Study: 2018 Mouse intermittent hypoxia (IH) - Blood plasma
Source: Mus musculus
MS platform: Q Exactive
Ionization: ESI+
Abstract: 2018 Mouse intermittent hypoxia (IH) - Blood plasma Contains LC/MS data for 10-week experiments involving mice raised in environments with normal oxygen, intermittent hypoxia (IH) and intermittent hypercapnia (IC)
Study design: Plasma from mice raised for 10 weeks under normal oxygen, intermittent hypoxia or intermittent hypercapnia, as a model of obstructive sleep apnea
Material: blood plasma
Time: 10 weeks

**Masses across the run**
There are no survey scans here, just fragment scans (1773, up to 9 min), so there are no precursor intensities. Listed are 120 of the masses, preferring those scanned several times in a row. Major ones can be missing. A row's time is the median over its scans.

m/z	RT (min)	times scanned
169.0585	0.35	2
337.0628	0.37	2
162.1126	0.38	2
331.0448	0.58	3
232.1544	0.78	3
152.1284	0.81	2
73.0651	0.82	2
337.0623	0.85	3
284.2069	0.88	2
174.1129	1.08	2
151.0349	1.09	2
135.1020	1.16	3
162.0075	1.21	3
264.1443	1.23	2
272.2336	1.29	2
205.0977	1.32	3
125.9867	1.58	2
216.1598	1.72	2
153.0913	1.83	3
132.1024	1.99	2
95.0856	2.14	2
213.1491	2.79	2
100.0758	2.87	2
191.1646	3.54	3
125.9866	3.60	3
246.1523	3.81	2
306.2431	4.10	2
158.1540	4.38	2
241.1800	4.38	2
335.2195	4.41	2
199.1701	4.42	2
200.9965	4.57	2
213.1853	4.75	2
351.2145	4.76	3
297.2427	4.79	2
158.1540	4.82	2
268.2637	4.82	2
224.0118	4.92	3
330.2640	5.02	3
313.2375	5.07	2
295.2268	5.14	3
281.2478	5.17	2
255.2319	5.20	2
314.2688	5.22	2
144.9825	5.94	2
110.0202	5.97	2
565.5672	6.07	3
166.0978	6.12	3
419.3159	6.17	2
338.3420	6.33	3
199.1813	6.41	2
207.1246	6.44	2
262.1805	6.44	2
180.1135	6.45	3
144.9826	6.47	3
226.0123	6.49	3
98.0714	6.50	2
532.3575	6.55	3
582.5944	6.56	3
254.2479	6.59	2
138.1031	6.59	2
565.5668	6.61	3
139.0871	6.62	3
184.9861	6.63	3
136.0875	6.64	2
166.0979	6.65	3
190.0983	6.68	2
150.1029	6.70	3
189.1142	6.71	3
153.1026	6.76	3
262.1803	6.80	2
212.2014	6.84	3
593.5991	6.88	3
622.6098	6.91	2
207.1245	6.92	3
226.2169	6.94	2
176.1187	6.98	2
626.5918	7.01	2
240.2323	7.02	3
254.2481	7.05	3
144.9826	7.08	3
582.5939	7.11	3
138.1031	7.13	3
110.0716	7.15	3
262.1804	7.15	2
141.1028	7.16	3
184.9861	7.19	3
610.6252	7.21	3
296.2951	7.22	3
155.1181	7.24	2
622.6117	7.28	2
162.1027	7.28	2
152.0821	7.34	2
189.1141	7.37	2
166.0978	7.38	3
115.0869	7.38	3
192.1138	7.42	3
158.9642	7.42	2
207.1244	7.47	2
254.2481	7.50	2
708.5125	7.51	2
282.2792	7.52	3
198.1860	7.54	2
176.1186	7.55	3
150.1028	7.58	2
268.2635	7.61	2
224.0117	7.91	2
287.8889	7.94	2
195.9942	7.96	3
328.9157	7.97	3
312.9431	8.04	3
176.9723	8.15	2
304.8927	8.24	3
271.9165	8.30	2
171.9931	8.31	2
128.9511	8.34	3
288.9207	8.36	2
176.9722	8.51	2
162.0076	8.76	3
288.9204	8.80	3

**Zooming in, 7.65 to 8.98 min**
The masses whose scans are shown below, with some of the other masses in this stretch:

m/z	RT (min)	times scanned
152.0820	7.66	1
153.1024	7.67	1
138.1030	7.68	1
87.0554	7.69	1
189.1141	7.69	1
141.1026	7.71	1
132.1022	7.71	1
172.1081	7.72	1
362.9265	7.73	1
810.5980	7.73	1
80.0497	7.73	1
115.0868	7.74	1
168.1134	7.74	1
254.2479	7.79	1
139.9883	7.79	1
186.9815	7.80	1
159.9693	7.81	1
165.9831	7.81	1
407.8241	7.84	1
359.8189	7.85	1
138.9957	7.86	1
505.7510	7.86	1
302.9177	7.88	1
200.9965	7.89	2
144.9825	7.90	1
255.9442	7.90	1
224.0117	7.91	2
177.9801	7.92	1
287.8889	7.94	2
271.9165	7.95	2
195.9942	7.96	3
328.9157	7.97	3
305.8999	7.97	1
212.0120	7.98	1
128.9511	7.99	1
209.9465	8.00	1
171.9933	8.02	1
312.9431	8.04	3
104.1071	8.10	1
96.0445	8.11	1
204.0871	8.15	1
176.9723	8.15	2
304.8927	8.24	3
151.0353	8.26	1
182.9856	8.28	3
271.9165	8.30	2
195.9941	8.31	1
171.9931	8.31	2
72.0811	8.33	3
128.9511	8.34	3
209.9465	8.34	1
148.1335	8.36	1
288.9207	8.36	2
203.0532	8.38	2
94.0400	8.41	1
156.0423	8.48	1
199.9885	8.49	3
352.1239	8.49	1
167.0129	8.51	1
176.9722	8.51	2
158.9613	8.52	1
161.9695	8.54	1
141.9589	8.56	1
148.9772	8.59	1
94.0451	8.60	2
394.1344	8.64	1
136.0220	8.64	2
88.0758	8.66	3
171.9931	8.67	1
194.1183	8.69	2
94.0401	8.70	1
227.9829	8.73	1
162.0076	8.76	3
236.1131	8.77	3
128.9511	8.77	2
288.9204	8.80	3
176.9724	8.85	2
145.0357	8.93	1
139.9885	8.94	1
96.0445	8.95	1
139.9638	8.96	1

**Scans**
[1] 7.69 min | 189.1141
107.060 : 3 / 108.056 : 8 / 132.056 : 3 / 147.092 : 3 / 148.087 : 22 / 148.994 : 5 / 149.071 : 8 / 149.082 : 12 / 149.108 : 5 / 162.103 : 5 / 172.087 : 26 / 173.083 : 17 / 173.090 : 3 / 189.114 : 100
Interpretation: The ion is C10H13N4+. (p = 1.00).
Fragment ions: 107.060 C6H7N2+ (loss of C4H6N2) | 108.056 C5H6N3+ (loss of C5H7N) | 132.056 C7H6N3+ (loss of C3H7N) | 147.092 C9H11N2+ (loss of CH2N2) | 148.087 C8H10N3+ (loss of C2H3N) | 149.082 C7H9N4+ (loss of C3H4) | 149.108 C9H13N2+ (loss of CN2) | 162.103 C9H12N3+ (loss of HCN) | 172.087 C10H10N3+ (loss of NH3) | 173.083 C9H9N4+ (loss of CH4) | 189.114 C10H13N4+ precursor

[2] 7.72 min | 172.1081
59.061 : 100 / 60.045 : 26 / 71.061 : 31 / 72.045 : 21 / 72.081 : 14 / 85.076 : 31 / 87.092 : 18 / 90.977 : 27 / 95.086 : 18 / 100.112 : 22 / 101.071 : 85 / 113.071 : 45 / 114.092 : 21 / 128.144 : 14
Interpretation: Formula candidates: C7H14N3O2+ 0.45. Small ions: 114.092 C6H12NO+, 113.071 C5H9N2O+, 101.071 C4H9N2O+, 100.112 C6H14N+, 95.086 C7H11+, 87.092 C4H11N2+, 85.076 C4H9N2+, 72.081 C4H10N+, 72.045 C3H6NO+, 71.061 C3H7N2+, 60.045 C2H6NO+, 59.061 C2H7N2+.

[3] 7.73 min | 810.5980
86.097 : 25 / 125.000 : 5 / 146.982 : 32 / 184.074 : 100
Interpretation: Ion C46H85NO8P+, likely [M+H]+ of C46H84NO8P; structure open. (p = 0.92).
Fragment ions: 86.097 C5H12N+ | 125.000 C2H6O4P+ | 184.074 C5H15NO4P+

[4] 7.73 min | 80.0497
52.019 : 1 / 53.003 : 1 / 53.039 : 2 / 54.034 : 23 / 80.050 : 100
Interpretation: The ion is C5H6N+. May be an in-source fragment. (p = 0.94).
Fragment ions: 52.019 C3H2N+ (loss of C2H4) | 53.039 C4H5+ (loss of HCN) | 54.034 C3H4N+ (loss of C2H2) | 80.050 C5H6N+ precursor

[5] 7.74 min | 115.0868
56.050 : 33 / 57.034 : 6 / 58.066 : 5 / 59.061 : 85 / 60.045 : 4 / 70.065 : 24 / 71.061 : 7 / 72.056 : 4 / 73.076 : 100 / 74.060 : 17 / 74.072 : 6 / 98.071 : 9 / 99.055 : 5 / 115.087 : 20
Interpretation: Ion C5H11N2O+, likely [M+H]+ of C5H10N2O; structure open. (p = 0.88).
Fragment ions: 56.050 C3H6N+ (loss of C2H5NO) | 57.034 C3H5O+ (loss of C2H6N2) | 58.066 C3H8N+ (loss of C2H3NO) | 59.061 C2H7N2+ (loss of C3H4O) | 60.045 C2H6NO+ (loss of C3H5N) | 70.065 C4H8N+ (loss of CH3NO) | 71.061 C3H7N2+ (loss of C2H4O) | 73.076 C3H9N2+ (loss of C2H2O) | 74.060 C3H8NO+ (loss of C2H3N) | 99.055 C4H7N2O+ (loss of CH4) | 115.087 C5H11N2O+ precursor
Ranked candidates for C5H10N2O [M+H]+: N-(1-aminopropylidene)acetamide, CCC(N)=NC(C)=O (0.12) | N-ethanimidoyl-N-methylacetamide, CC(=N)N(C)C(C)=O (0.05) | not listed (0.83)

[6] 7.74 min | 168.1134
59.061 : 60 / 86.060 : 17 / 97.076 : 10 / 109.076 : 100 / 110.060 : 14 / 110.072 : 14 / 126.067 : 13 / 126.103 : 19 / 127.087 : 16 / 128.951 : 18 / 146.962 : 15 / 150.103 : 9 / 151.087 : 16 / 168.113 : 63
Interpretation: The ion is C8H14N3O+. (p = 0.97).
Fragment ions: 59.061 C2H7N2+ | 86.060 C4H8NO+ (loss of C4H6N2) | 97.076 C5H9N2+ (loss of C3H5NO) | 109.076 C6H9N2+ (loss of C2H5NO) | 110.060 C6H8NO+ (loss of C2H6N2) | 110.072 C5H8N3+ (loss of C3H6O) | 126.067 C5H8N3O+ (loss of C3H6) | 126.103 C6H12N3+ (loss of C2H2O) | 127.087 C6H11N2O+ (loss of C2H3N) | 150.103 C8H12N3+ (loss of H2O) | 151.087 C8H11N2O+ (loss of NH3) | 168.113 C8H14N3O+ precursor

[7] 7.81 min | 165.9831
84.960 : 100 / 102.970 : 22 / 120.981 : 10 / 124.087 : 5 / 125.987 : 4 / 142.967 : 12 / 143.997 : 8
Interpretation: Reads as inorganic or metal-containing ion. (p = 0.80)

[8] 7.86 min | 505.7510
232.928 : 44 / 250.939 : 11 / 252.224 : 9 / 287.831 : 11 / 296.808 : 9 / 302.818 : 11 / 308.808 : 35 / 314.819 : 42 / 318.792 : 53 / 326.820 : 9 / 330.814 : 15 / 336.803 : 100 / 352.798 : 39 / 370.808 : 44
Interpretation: Reads as inorganic or metal-containing ion. (p = 0.65)

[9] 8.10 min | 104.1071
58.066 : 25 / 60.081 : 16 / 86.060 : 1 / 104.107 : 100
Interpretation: Choline, C[N+](C)(C)CCO; C5H14NO, [M]+. No standard was run. (p = 0.92). Likely class: Organonitrogen compounds.
Fragment ions: 58.066 C3H8N+ dimethyliminium | 60.081 C3H10N+ protonated trimethylamine | 104.107 C5H14NO+ precursor
Ranked candidates for C5H14NO [M]+: Choline, C[N+](C)(C)CCO (0.92) | not listed (0.08)

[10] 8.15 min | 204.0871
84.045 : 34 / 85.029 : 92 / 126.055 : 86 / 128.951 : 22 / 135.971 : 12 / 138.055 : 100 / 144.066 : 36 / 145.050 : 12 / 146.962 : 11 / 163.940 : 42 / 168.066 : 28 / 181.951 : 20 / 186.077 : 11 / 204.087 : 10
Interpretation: The ion is C8H14NO5+. (p = 1.00).
Fragment ions: 84.045 C4H6NO+ | 85.029 C4H5O2+ | 126.055 C6H8NO2+ (loss of C2H6O3) | 138.055 C7H8NO2+ | 144.066 C6H10NO3+ (loss of C2H4O2) | 145.050 C6H9O4+ (loss of C2H5NO) | 168.066 C8H10NO3+ (loss of 2 H2O) | 186.077 C8H12NO4+ (loss of H2O) | 204.087 C8H14NO5+ precursor
Ranked candidates: N-Acetyl-glucopyranosylamine, CC(=O)NC1OC(CO)C(O)C(O)C1O as [M+H-H2O]+ (0.08) | CC1=NC2C(O1)OC(CO)C(O)C2O as [M+H]+ (0.05) | N-acetylglucosamine, CC(=O)NC1C(O)OC(CO)C(O)C1O as [M+H-H2O]+ (0.05) | CC(=O)NC1C2OCC(O2)C(O)C1O as [M+H]+ (0.04) | not listed (0.78)

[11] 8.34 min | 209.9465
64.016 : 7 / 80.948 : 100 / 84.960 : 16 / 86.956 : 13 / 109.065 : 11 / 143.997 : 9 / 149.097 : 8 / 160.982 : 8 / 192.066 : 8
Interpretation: Reads as inorganic or metal-containing ion. A better scan would help confirm this. (p = 0.78)

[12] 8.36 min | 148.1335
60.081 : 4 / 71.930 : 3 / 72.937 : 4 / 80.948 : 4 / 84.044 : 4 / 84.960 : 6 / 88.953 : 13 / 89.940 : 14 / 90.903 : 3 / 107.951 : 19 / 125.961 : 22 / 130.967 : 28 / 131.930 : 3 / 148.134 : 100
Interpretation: Tentative composition C7H18NO2+.

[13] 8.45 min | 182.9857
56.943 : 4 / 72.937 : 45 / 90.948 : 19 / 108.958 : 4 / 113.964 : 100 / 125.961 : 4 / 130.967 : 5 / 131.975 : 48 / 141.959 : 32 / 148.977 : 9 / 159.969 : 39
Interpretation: Reads as inorganic or metal-containing ion. (p = 0.80)

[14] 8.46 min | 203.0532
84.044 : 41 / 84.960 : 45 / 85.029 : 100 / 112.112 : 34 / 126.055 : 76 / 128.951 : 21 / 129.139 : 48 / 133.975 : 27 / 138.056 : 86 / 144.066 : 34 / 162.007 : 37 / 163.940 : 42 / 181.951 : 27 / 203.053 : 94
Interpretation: Tentative composition C6H12NaO6+. The call may need more than this one scan. Some main peaks are unassigned, so the spectrum may be mixed.

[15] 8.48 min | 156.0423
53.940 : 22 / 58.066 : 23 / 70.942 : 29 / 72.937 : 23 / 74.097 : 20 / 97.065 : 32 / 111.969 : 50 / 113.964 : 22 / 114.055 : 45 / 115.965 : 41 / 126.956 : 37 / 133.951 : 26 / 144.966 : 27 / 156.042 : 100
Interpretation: Mass differences fit H3PO4 to 58.066. Small ions: 58.066 C3H8N+.

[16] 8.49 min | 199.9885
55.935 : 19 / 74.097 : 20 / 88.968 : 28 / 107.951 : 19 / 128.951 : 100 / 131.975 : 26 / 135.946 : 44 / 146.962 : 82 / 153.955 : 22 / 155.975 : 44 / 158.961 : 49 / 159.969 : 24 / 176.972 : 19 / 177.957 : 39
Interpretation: Reads as inorganic or metal-containing ion. (p = 0.80)

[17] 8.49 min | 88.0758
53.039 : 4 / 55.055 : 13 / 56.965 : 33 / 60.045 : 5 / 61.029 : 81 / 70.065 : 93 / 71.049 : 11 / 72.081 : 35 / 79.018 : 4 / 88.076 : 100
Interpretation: Ion C4H10NO+, likely [M+H]+ of C4H9NO; structure open.

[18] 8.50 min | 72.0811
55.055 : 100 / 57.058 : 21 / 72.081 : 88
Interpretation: Tentative composition C4H10N+. (p = 0.87).
Fragment ions: 55.055 C4H7+ (loss of NH3) | 72.081 C4H10N+ precursor

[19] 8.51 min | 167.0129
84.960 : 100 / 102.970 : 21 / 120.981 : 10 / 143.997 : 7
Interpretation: Reads as inorganic or metal-containing ion. (p = 0.80)

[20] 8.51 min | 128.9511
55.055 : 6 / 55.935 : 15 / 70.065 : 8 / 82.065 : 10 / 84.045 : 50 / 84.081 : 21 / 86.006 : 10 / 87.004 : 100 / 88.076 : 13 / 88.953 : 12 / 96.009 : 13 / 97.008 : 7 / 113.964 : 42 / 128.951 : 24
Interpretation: No confident match or formula.

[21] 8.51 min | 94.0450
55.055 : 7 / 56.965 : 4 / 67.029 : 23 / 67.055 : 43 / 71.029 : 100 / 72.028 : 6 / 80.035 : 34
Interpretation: Unknown.

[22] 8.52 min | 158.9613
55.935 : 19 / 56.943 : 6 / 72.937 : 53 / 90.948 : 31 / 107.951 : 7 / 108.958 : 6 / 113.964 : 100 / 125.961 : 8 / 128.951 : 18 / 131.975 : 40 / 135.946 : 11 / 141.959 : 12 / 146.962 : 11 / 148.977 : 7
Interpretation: Reads as salt cluster ion. (p = 0.80)

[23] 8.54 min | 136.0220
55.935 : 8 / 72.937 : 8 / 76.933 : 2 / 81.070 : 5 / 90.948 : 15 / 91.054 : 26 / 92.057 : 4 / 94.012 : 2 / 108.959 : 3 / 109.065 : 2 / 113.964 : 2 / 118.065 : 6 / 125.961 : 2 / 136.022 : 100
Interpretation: Reads as inorganic or metal-containing ion. (p = 0.80)

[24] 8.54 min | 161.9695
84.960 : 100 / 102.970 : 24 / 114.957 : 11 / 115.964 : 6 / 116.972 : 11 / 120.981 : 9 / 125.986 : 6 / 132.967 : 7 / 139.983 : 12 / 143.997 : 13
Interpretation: Reads as inorganic or metal-containing ion. (p = 0.80)

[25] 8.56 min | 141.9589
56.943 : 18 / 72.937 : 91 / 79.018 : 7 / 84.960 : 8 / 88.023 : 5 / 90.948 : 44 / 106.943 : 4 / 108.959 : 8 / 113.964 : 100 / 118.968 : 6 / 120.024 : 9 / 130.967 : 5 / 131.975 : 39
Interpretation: Reads as inorganic or metal-containing ion. (p = 0.80)

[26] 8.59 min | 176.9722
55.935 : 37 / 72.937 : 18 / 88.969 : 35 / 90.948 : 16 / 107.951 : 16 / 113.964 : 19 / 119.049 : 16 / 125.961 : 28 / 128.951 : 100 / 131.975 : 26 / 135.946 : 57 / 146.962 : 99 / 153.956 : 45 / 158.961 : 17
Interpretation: Reads as inorganic or metal-containing ion. (p = 0.80)

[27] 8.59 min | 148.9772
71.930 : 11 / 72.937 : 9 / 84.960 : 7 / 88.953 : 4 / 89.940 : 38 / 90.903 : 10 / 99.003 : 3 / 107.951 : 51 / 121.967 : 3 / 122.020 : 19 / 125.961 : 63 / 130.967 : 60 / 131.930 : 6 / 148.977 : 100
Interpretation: Reads as inorganic or metal-containing ion. (p = 0.80)

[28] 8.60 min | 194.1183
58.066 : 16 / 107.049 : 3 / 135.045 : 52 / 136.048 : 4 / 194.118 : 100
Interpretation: [M]+ of C11H16NO2; a weak lead is (4-carboxyphenyl)methyl-trimethylazanium, C[N+](C)(C)Cc1ccc(C(=O)O)cc1 or something close to it. (p = 0.52).
Fragment ions: 58.066 C3H8N+ | 107.049 C7H7O+ (loss of C4H9NO) | 135.045 C8H7O2+ (loss of C3H9N) | 194.118 C11H16NO2+ precursor
Ranked candidates for C11H16NO2 [M]+: (4-carboxyphenyl)methyl-trimethylazanium, C[N+](C)(C)Cc1ccc(C(=O)O)cc1 (0.35) | (3-carboxyphenyl)methyl-trimethylazanium, C[N+](C)(C)Cc1cccc(C(=O)O)c1 (0.06) | not listed (0.59)

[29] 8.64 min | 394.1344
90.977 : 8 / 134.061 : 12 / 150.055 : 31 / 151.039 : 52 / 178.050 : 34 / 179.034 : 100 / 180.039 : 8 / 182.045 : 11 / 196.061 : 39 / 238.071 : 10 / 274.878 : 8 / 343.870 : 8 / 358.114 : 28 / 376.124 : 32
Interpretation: The ion is C15H24NO11+. (p = 0.99).
Fragment ions: 134.061 C8H8NO+ | 150.055 C8H8NO2+ | 151.039 C8H7O3+ | 178.050 C9H8NO3+ | 179.034 C9H7O4+ | 182.045 C8H8NO4+ | 196.061 C9H10NO4+ | 358.114 C15H20NO9+ (loss of 2 H2O) | 376.124 C15H22NO10+ (loss of H2O)

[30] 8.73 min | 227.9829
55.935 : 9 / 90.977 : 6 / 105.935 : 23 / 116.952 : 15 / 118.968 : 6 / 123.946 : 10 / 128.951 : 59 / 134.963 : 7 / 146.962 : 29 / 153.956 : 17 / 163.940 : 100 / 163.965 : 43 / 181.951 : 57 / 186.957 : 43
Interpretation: Reads as inorganic or metal-containing ion. (p = 0.80)

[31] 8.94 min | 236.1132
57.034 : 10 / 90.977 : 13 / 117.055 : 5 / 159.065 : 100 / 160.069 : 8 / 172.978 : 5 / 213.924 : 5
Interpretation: [M+NH4]+ of C9H14O6; probably triacetin, CC(=O)OCC(COC(C)=O)OC(C)=O or a near isomer. (p = 0.71).
Fragment ions: 57.034 C3H5O+ | 117.055 C5H9O3+ | 159.065 C7H11O4+ (loss of C2H7NO2)
Ranked candidates for C9H14O6 [M+NH4]+: triacetin, CC(=O)OCC(COC(C)=O)OC(C)=O (0.45) | not listed (0.55)

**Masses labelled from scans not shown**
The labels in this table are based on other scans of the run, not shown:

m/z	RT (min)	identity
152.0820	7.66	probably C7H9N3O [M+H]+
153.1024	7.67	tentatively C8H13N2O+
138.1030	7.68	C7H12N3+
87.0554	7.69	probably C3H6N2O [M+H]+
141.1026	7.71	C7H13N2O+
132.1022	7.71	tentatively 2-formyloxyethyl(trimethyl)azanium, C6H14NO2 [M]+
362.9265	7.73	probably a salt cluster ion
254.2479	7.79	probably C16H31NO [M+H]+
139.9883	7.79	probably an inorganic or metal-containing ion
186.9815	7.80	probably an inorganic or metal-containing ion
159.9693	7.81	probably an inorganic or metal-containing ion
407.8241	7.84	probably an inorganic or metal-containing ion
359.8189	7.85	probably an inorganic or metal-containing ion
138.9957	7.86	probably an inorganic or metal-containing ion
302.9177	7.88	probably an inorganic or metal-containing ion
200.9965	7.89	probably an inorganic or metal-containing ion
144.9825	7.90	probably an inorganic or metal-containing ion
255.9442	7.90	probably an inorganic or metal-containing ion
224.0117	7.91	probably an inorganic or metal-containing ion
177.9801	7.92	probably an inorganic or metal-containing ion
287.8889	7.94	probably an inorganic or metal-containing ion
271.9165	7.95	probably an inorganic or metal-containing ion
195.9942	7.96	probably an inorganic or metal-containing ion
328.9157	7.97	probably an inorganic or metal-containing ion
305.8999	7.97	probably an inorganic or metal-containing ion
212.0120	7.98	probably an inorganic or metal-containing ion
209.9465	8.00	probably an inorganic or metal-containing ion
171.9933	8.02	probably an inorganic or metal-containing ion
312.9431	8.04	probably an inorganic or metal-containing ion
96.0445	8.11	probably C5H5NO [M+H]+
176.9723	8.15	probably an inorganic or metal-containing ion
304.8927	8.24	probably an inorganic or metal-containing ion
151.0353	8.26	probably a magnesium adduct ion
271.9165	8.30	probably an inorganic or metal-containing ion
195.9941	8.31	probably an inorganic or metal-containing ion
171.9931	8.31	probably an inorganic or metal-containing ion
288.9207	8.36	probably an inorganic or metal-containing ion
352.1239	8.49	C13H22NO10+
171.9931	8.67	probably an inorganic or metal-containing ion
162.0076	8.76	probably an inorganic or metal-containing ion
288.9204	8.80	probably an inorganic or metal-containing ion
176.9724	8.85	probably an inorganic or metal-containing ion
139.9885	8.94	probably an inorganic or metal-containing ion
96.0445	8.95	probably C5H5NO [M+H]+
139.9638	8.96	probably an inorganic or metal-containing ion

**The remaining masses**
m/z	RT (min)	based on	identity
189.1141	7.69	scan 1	C10H13N4+
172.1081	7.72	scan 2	no label
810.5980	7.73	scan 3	probably C46H84NO8P [M+H]+
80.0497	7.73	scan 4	probably C5H6N+
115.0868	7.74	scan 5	probably C5H10N2O [M+H]+
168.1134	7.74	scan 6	C8H14N3O+
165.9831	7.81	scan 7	probably an inorganic or metal-containing ion
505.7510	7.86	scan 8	probably an inorganic or metal-containing ion
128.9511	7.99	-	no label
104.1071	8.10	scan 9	Choline, C5H14NO [M]+
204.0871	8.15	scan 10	C8H14NO5+
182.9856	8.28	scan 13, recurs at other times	probably an inorganic or metal-containing ion (perhaps background, or a peak's tail)
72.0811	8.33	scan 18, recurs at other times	tentatively C4H10N+ (perhaps background, or a peak's tail)
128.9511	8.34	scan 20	no label
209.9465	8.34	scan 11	probably an inorganic or metal-containing ion
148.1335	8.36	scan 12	tentatively C7H18NO2+
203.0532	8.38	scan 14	tentatively C6H12NaO6+ (the spectrum may be mixed)
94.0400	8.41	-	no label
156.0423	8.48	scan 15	no label
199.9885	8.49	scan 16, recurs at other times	probably an inorganic or metal-containing ion (perhaps background, or a peak's tail)
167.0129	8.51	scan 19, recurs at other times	probably an inorganic or metal-containing ion (perhaps background, or a peak's tail)
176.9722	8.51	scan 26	probably an inorganic or metal-containing ion
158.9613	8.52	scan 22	probably a salt cluster ion
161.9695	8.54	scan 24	probably an inorganic or metal-containing ion
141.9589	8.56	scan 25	probably an inorganic or metal-containing ion
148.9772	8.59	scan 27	probably an inorganic or metal-containing ion
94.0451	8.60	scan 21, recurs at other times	no label (perhaps background, or a peak's tail)
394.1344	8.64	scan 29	C15H24NO11+
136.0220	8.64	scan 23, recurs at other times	probably an inorganic or metal-containing ion (perhaps background, or a peak's tail)
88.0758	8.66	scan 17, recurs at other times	probably C4H9NO [M+H]+ (perhaps background, or a peak's tail)
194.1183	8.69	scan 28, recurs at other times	tentatively (4-carboxyphenyl)methyl-trimethylazanium or an isomer, C11H16NO2 [M]+, usually a lab contaminant (perhaps background, or a peak's tail)
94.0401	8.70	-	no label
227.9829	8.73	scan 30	probably an inorganic or metal-containing ion
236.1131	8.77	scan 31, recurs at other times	likely triacetin or an isomer, C9H14O6 [M+NH4]+ (perhaps background, or a peak's tail)
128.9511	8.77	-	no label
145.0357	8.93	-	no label